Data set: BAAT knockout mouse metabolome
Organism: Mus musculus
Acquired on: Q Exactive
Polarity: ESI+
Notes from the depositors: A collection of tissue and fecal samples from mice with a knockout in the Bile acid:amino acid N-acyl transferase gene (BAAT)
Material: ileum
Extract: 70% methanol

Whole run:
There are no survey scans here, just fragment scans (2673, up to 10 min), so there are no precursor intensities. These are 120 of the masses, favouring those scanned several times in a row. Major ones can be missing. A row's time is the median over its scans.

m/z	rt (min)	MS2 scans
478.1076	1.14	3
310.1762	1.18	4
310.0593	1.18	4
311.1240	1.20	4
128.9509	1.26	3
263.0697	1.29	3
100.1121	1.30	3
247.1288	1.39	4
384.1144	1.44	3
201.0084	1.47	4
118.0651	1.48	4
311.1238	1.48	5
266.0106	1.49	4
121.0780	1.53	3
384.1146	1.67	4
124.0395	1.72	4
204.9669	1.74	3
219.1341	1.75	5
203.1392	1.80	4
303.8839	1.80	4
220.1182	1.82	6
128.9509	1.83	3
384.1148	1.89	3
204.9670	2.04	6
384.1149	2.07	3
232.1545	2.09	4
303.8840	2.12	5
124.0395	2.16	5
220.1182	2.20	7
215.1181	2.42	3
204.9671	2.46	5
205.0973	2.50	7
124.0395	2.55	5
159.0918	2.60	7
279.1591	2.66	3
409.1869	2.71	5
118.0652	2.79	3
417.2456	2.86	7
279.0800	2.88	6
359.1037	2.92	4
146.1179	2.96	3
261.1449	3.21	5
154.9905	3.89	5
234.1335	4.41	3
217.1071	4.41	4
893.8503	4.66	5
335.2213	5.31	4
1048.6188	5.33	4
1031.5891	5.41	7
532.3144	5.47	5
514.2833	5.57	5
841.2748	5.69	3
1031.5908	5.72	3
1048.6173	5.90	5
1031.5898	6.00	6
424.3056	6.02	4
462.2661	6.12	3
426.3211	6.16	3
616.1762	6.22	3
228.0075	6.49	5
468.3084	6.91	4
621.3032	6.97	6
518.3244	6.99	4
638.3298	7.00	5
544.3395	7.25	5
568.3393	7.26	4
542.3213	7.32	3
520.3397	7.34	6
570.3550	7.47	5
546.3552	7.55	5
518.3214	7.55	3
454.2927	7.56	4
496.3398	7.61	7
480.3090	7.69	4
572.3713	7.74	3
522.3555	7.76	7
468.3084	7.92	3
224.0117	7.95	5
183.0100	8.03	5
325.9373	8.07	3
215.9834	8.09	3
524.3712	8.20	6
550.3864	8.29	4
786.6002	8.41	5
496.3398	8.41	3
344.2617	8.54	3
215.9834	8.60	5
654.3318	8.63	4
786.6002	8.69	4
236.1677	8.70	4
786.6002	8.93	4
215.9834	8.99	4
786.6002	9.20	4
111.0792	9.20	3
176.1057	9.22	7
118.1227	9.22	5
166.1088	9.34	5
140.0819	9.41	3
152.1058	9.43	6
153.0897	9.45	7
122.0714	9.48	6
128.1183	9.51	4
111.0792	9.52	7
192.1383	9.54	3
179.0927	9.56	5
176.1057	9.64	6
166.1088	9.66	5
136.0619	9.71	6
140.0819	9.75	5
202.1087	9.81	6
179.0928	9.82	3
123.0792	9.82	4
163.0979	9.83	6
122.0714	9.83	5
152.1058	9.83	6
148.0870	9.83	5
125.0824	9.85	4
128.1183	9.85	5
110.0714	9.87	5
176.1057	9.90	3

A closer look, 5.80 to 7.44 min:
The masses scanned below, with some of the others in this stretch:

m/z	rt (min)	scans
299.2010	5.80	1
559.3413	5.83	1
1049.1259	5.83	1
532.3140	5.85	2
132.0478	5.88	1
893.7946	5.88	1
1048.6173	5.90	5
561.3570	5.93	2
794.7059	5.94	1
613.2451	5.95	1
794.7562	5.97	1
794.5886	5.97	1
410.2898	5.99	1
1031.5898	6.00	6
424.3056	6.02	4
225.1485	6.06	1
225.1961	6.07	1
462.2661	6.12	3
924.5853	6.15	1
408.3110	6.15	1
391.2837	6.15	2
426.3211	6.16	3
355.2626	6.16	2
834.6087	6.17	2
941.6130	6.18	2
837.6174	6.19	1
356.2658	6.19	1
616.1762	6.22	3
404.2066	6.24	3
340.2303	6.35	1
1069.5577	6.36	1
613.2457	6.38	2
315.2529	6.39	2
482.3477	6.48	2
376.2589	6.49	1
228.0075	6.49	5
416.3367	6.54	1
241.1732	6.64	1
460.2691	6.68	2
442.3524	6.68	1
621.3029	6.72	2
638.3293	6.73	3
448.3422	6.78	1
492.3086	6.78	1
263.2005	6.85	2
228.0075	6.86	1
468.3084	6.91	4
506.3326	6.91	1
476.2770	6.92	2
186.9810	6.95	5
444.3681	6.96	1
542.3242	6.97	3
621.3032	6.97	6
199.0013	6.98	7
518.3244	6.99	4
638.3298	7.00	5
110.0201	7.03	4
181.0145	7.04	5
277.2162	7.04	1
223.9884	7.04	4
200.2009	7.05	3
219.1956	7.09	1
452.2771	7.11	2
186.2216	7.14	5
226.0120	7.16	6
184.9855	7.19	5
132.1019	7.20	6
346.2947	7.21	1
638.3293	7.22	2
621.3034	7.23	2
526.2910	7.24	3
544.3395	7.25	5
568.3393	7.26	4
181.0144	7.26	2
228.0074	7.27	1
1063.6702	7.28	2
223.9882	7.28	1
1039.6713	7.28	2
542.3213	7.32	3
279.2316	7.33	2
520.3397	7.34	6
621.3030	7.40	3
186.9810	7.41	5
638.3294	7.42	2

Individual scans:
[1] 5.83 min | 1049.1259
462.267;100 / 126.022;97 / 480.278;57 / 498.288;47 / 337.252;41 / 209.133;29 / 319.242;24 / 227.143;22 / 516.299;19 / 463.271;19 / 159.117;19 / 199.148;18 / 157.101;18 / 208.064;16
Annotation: Small ions: 159.117 C12H15+, 157.101 C12H13+. No formula scored well. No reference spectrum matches.

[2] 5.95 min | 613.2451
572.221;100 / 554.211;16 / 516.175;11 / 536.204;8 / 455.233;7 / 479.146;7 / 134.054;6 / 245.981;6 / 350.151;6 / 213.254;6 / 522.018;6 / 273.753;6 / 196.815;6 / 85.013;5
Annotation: Ranked ion formulas (unconfirmed): C32H36F3N4O3S+, score 0.14. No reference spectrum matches.

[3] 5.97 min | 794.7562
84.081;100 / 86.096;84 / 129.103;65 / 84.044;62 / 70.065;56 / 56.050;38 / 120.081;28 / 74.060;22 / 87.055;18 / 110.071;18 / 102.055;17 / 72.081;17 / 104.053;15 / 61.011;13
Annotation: Small ions: 129.103 C6H13N2O+, 120.081 C8H10N+, 110.071 C5H8N3+, 102.055 C4H8NO2+, 87.055 C3H7N2O+, 86.096 C5H12N+, 84.081 C5H10N+, 84.044 C4H6NO+, 74.060 C3H8NO+, 72.081 C4H10N+, 70.065 C4H8N+, 56.050 C3H6N+. No formula scored well. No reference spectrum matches.

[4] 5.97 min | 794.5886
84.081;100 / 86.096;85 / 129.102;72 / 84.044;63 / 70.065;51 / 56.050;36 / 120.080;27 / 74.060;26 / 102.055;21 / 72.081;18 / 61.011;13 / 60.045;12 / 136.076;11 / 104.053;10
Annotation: Small ions: 136.076 C8H10NO+, 129.102 C6H13N2O+, 120.080 C8H10N+, 102.055 C4H8NO2+, 86.096 C5H12N+, 84.081 C5H10N+, 84.044 C4H6NO+, 74.060 C3H8NO+, 72.081 C4H10N+, 70.065 C4H8N+, 60.045 C2H6NO+, 56.050 C3H6N+. No formula scored well. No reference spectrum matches.

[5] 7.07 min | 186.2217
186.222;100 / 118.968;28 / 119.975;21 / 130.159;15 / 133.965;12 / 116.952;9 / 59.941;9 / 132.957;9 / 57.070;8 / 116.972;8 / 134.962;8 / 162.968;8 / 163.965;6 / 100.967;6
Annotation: Composition C12H28N+; not identified further.

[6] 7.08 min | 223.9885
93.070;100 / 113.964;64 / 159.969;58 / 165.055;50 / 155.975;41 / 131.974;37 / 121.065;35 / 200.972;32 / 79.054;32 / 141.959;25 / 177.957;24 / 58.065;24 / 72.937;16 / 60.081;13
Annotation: Likely inorganic or metal-containing ion. Estimated probability 0.80.

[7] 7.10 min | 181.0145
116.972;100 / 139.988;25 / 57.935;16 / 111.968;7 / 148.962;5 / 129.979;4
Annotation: Likely inorganic or metal-containing ion. Estimated probability 0.80.

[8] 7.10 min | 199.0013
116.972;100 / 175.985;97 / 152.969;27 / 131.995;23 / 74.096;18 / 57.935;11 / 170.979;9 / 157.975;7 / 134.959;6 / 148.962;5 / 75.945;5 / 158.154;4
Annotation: Likely inorganic or metal-containing ion. Estimated probability 0.80.

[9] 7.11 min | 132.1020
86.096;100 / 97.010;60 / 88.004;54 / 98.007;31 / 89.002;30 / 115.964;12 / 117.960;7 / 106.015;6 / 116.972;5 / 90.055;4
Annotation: Ion C6H14NO2+, likely [M+H]+ of C6H13NO2; structure open. Some main peaks are unassigned, so the spectrum may be mixed.

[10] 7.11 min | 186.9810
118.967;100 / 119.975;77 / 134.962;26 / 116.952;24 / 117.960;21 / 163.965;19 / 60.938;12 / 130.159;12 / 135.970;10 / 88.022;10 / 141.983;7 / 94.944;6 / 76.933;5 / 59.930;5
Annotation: Likely inorganic or metal-containing ion. Estimated probability 0.80.

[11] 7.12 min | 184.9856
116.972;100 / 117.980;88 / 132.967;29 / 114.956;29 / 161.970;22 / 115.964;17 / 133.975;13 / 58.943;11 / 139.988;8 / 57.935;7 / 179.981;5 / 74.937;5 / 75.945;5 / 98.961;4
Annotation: Likely inorganic or metal-containing ion. Estimated probability 0.80.

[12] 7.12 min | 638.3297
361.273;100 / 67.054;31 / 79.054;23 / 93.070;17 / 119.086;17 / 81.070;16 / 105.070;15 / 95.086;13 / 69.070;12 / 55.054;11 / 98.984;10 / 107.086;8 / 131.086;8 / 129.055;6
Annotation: Likely the lipid LPI 20:4 (C29H49O12P, [M+NH4]+). Estimated probability 0.89.
Peaks:
- 361.273 = C23H37O3+
- 131.086 = C10H11+
- 129.055 = C6H9O3+
- 119.086 = C9H11+
- 107.086 = C8H11+
- 105.070 = C8H9+
- 98.984 = H4O4P+
- 95.086 = C7H11+
- 93.070 = C7H9+
- 81.070 = C6H9+
- 79.054 = C6H7+
- 69.070 = C5H9+
- 67.054 = C5H7+
- 55.054 = C4H7+

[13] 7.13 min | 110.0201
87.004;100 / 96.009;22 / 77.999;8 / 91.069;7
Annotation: Likely inorganic or metal-containing ion. Estimated probability 0.92.

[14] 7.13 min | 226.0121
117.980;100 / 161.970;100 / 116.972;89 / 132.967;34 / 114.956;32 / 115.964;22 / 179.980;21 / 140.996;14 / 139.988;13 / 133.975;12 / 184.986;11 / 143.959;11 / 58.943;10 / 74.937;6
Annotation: Likely inorganic or metal-containing ion. Estimated probability 0.80.

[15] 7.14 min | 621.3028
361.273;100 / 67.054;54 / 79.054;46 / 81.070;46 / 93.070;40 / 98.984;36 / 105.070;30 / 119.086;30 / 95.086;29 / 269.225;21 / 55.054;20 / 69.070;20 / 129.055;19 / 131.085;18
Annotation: Appears at about the same time as scan 12, and together they fit one molecule, C29H49O12P, as [M+NH4]+ there and [M+H]+ here. Likely the lipid LPI 20:4 (C29H49O12P, [M+H]+). Estimated probability 0.87.
Peaks:
- 361.273 = C23H37O3+
- 131.085 = C10H11+
- 129.055 = C6H9O3+
- 119.086 = C9H11+
- 105.070 = C8H9+
- 98.984 = H4O4P+
- 95.086 = C7H11+
- 93.070 = C7H9+
- 81.070 = C6H9+
- 79.054 = C6H7+
- 69.070 = C5H9+
- 67.054 = C5H7+
- 55.054 = C4H7+

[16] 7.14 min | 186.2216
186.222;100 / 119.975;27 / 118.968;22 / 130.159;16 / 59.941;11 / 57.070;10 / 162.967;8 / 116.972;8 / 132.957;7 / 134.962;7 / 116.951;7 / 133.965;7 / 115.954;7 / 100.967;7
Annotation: Composition C12H28N+; not identified further.

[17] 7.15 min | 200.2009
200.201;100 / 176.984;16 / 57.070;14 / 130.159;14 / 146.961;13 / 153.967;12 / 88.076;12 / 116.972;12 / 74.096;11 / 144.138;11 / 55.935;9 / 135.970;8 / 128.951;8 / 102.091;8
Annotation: Ion C12H26NO+, likely [M+H]+ of C12H25NO; structure open.

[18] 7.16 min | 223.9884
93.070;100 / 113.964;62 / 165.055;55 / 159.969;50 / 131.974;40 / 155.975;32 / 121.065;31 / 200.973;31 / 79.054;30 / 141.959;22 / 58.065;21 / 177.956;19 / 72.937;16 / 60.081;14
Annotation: Likely inorganic or metal-containing ion. Estimated probability 0.80.

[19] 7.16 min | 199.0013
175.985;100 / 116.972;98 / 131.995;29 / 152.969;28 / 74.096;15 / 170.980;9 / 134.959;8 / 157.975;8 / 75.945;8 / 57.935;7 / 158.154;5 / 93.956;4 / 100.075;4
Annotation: Likely inorganic or metal-containing ion. Estimated probability 0.80.

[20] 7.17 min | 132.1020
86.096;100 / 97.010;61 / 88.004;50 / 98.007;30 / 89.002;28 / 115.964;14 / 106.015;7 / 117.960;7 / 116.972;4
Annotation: Ion C6H14NO2+, likely [M+H]+ of C6H13NO2; structure open. Some main peaks are unassigned, so the spectrum may be mixed.

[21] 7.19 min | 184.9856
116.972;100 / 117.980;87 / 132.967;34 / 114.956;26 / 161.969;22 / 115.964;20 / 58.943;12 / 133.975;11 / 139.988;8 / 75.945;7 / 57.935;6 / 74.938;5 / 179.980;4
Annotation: Likely inorganic or metal-containing ion. Estimated probability 0.80.

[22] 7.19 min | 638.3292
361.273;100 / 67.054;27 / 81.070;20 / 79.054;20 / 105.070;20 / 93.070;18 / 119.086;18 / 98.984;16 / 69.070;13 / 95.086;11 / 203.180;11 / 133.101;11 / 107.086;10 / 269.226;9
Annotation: Likely the lipid LPI 20:4 (C29H49O12P, [M+NH4]+). Estimated probability 0.88.
Peaks:
- 361.273 = C23H37O3+
- 269.226 = C20H29+
- 203.180 = C15H23+
- 133.101 = C10H13+
- 119.086 = C9H11+
- 107.086 = C8H11+
- 105.070 = C8H9+
- 98.984 = H4O4P+
- 95.086 = C7H11+
- 93.070 = C7H9+
- 81.070 = C6H9+
- 79.054 = C6H7+
- 69.070 = C5H9+
- 67.054 = C5H7+

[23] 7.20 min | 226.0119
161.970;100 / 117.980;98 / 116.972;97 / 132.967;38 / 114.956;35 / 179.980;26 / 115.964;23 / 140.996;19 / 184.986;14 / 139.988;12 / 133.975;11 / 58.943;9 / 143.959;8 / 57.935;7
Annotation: Likely inorganic or metal-containing ion. Estimated probability 0.80.

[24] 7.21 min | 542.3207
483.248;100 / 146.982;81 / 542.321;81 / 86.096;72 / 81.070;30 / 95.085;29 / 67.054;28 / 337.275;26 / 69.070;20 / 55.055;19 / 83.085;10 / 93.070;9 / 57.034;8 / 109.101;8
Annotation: Likely the lipid LPC 18:2 (C26H50NO7P, [M+Na]+). Estimated probability 0.85.
Peaks:
- 542.321 = C26H50NNaO7P+ (precursor)
- 483.248 = C23H41NaO7P+ loss of C3H9N
- 337.275 = C24H35N+•
- 146.982 = C2H5NaO4P+
- 109.101 = C8H13+
- 95.085 = C7H11+
- 93.070 = C7H9+
- 86.096 = C5H12N+
- 83.085 = C6H11+
- 81.070 = C6H9+
- 69.070 = C5H9+
- 67.054 = C5H7+
- 57.034 = C3H5O+
- 55.055 = C4H7+

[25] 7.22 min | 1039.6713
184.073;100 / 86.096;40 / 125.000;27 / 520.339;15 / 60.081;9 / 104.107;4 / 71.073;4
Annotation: Comes out with scan 24, and the two masses fit one molecule, C26H50NO7P, as [M+Na]+ there and [2M+H]+ here. That would make the ion C52H101N2O14P2+.
Peaks:
- 184.073 = C5H15NO4P+
- 125.000 = C2H6O4P+
- 104.107 = C5H14NO+
- 86.096 = C5H12N+
- 60.081 = C3H10N+

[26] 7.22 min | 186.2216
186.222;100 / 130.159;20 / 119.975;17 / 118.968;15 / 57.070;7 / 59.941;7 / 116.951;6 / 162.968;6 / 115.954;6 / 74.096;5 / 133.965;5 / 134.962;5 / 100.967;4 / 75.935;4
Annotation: Composition C12H28N+; not identified further.

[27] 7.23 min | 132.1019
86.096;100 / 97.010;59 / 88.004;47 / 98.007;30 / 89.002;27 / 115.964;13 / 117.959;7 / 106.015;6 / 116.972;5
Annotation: [M+H]+ of C6H13NO2; a weak lead is Leucine, CC(C)CC(N)C(=O)O or something close to it. Some main peaks are unassigned, so the spectrum may be mixed.

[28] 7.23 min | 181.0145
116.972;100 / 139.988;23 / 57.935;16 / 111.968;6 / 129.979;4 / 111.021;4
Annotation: Likely inorganic or metal-containing ion. Estimated probability 0.80.

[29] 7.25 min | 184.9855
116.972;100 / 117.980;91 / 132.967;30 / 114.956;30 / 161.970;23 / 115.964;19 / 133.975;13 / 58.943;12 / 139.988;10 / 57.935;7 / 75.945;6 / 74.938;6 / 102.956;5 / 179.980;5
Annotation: Likely inorganic or metal-containing ion. Estimated probability 0.80.

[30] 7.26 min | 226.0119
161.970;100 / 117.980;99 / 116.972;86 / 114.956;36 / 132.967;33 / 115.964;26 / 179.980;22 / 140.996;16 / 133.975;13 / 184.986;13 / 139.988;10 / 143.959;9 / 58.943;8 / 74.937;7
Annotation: Likely inorganic or metal-containing ion. Estimated probability 0.80.

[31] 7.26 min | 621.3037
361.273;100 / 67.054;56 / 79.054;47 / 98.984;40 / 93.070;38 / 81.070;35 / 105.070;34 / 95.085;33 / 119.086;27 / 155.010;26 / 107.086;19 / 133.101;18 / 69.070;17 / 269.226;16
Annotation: Appears at about the same time as scan 22, and together they fit one molecule, C29H49O12P, as [M+NH4]+ there and [M+H]+ here. Likely the lipid LPI 20:4 (C29H49O12P, [M+H]+). Estimated probability 0.87.
Peaks:
- 361.273 = C23H37O3+
- 269.226 = C20H29+
- 155.010 = C3H8O5P+
- 133.101 = C10H13+
- 119.086 = C9H11+
- 107.086 = C8H11+
- 105.070 = C8H9+
- 98.984 = H4O4P+
- 95.085 = C7H11+
- 93.070 = C7H9+
- 81.070 = C6H9+
- 79.054 = C6H7+
- 69.070 = C5H9+
- 67.054 = C5H7+

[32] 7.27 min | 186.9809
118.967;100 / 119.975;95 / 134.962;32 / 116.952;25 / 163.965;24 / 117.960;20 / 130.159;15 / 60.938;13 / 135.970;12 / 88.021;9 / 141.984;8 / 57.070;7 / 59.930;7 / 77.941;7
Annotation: Likely inorganic or metal-containing ion. Estimated probability 0.80.

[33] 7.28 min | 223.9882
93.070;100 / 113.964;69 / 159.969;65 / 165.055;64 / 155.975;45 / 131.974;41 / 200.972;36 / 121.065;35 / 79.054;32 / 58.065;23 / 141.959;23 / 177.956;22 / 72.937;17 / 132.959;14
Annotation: Likely inorganic or metal-containing ion. Estimated probability 0.80.

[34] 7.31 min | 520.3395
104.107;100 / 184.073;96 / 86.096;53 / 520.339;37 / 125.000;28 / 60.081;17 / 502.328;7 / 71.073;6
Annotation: Elutes with scan 24, and together they fit one molecule, C26H50NO7P, as [M+Na]+ there and [M+H]+ here. [M+H]+ of LPC 18:2, C26H50NO7P (rule-based lipid annotation).
Peaks:
- 520.339 = C26H51NO7P+ (precursor)
- 502.328 = C26H49NO6P+ loss of H2O
- 184.073 = C5H15NO4P+
- 125.000 = C2H6O4P+
- 104.107 = C5H14NO+
- 86.096 = C5H12N+
- 60.081 = C3H10N+

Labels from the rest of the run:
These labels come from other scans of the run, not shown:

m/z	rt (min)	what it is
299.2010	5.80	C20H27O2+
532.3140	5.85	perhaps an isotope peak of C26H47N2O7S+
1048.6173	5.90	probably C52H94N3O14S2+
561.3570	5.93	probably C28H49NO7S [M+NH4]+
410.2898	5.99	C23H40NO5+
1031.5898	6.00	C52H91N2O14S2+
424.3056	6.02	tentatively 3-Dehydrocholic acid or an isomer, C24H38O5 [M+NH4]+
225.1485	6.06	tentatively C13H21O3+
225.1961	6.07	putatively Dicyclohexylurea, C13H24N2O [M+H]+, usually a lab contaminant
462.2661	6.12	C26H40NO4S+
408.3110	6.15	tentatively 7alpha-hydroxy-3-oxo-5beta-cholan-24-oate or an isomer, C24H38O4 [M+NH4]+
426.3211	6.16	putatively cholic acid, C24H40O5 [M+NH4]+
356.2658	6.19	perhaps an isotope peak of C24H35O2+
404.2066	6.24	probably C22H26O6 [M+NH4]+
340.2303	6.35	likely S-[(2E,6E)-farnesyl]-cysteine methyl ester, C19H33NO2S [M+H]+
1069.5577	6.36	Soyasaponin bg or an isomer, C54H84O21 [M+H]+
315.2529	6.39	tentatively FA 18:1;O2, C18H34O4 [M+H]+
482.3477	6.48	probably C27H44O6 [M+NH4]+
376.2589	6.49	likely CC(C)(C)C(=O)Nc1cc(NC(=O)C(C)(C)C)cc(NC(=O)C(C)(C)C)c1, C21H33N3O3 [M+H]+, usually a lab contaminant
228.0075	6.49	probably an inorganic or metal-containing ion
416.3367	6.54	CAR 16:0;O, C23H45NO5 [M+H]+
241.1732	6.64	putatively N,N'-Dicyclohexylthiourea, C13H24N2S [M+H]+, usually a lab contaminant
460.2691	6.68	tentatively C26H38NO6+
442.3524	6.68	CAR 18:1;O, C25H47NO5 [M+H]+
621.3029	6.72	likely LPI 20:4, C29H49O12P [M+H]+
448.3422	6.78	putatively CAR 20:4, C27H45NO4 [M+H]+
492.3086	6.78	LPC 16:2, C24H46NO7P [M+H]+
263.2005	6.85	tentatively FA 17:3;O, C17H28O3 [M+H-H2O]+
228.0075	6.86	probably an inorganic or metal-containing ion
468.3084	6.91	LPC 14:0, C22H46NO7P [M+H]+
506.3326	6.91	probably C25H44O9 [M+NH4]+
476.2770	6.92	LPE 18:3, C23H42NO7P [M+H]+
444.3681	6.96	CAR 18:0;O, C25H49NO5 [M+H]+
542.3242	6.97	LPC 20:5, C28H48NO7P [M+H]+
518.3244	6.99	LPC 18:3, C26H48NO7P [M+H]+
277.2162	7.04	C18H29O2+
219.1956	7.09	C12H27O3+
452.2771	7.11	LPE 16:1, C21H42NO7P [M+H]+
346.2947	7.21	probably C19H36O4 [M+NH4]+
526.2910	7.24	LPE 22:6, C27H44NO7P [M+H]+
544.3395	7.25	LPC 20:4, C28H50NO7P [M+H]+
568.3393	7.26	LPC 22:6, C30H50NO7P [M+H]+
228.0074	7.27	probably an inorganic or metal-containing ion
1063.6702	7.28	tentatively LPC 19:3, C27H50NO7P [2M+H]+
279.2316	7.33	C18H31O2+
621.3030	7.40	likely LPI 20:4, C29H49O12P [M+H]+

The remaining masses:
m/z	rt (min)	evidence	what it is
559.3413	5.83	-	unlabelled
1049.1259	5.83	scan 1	unlabelled
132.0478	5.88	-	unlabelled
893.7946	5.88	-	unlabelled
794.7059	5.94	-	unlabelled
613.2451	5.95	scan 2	unlabelled
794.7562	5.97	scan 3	unlabelled
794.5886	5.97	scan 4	unlabelled
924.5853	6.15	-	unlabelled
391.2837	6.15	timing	probably [M+H-H2O]+ of the molecule that gives 426.3211 (putatively cholic acid)
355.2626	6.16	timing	probably [M+H-2H2O]+ of the molecule that gives 408.3110 (tentatively 7alpha-hydroxy-3-oxo-5beta-cholan-24-oate or an isomer)
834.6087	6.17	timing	probably [2M+NH4]+ of the molecule that gives 426.3211 (putatively cholic acid)
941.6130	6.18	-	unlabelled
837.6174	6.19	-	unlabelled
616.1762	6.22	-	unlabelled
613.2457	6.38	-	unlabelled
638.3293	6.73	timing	probably [M+NH4]+ of the molecule that gives 621.3029 (likely LPI 20:4)
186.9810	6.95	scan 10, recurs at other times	probably an inorganic or metal-containing ion (perhaps background, or a peak's tail)
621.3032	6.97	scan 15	likely LPI 20:4, C29H49O12P [M+H]+
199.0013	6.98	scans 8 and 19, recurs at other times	probably an inorganic or metal-containing ion (perhaps background, or a peak's tail)
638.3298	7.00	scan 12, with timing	probably [M+NH4]+ of the molecule that gives 621.3032 (likely LPI 20:4)
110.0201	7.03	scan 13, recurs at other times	probably an inorganic or metal-containing ion (perhaps background, or a peak's tail)
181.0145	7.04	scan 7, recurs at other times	probably an inorganic or metal-containing ion (perhaps background, or a peak's tail)
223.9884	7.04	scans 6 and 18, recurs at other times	probably an inorganic or metal-containing ion (perhaps background, or a peak's tail)
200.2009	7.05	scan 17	probably C12H25NO [M+H]+
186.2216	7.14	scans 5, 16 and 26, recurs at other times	probably C12H28N+ (perhaps background, or a peak's tail)
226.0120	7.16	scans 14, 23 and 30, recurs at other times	probably an inorganic or metal-containing ion (perhaps background, or a peak's tail)
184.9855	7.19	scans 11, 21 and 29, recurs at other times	probably an inorganic or metal-containing ion (perhaps background, or a peak's tail)
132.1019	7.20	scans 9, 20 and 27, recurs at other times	tentatively Leucine or an isomer, C6H13NO2 [M+H]+ (the spectrum may be mixed) (perhaps background, or a peak's tail)
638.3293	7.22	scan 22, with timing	probably [M+NH4]+ of the molecule that gives 621.3034 (likely LPI 20:4)
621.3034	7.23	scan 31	likely LPI 20:4, C29H49O12P [M+H]+
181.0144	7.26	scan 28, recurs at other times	probably an inorganic or metal-containing ion (perhaps background, or a peak's tail)
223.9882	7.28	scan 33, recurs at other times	probably an inorganic or metal-containing ion (perhaps background, or a peak's tail)
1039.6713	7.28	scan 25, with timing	probably [2M+H]+ of the molecule that gives 520.3397 (LPC 18:2)
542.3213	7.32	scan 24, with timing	probably [M+Na]+ of the molecule that gives 520.3397 (LPC 18:2)
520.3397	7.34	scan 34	LPC 18:2, C26H50NO7P [M+H]+
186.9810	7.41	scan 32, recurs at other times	probably an inorganic or metal-containing ion (perhaps background, or a peak's tail)
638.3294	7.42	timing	probably [M+NH4]+ of the molecule that gives 621.3030 (likely LPI 20:4)

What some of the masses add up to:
- At 6.15 min, 2 masses probably come from one molecule, tentatively 7alpha-hydroxy-3-oxo-5beta-cholan-24-oate or an isomer (C24H38O4): 408.3110 [M+NH4]+ and 355.2626 [M+H-2H2O]+.
- At 6.16 min, 3 masses probably come from one molecule, putatively cholic acid (C24H40O5): 426.3211 [M+NH4]+, 391.2837 [M+H-H2O]+ and 834.6087 [2M+NH4]+.
- At 6.72 min, 2 masses probably come from one molecule, likely LPI 20:4 (C29H49O12P): 621.3029 [M+H]+ and 638.3293 [M+NH4]+.
- At 6.97 min, 2 masses probably come from one molecule, likely LPI 20:4 (C29H49O12P): 621.3032 [M+H]+ and 638.3298 [M+NH4]+.
- At 7.23 min, 2 masses probably come from one molecule, likely LPI 20:4 (C29H49O12P): 621.3034 [M+H]+ and 638.3293 [M+NH4]+.
- At 7.34 min, 3 masses probably come from one molecule, LPC 18:2 (C26H50NO7P): 520.3397 [M+H]+, 542.3213 [M+Na]+ and 1039.6713 [2M+H]+.
- At 7.40 min, 2 masses probably come from one molecule, likely LPI 20:4 (C29H49O12P): 621.3030 [M+H]+ and 638.3294 [M+NH4]+.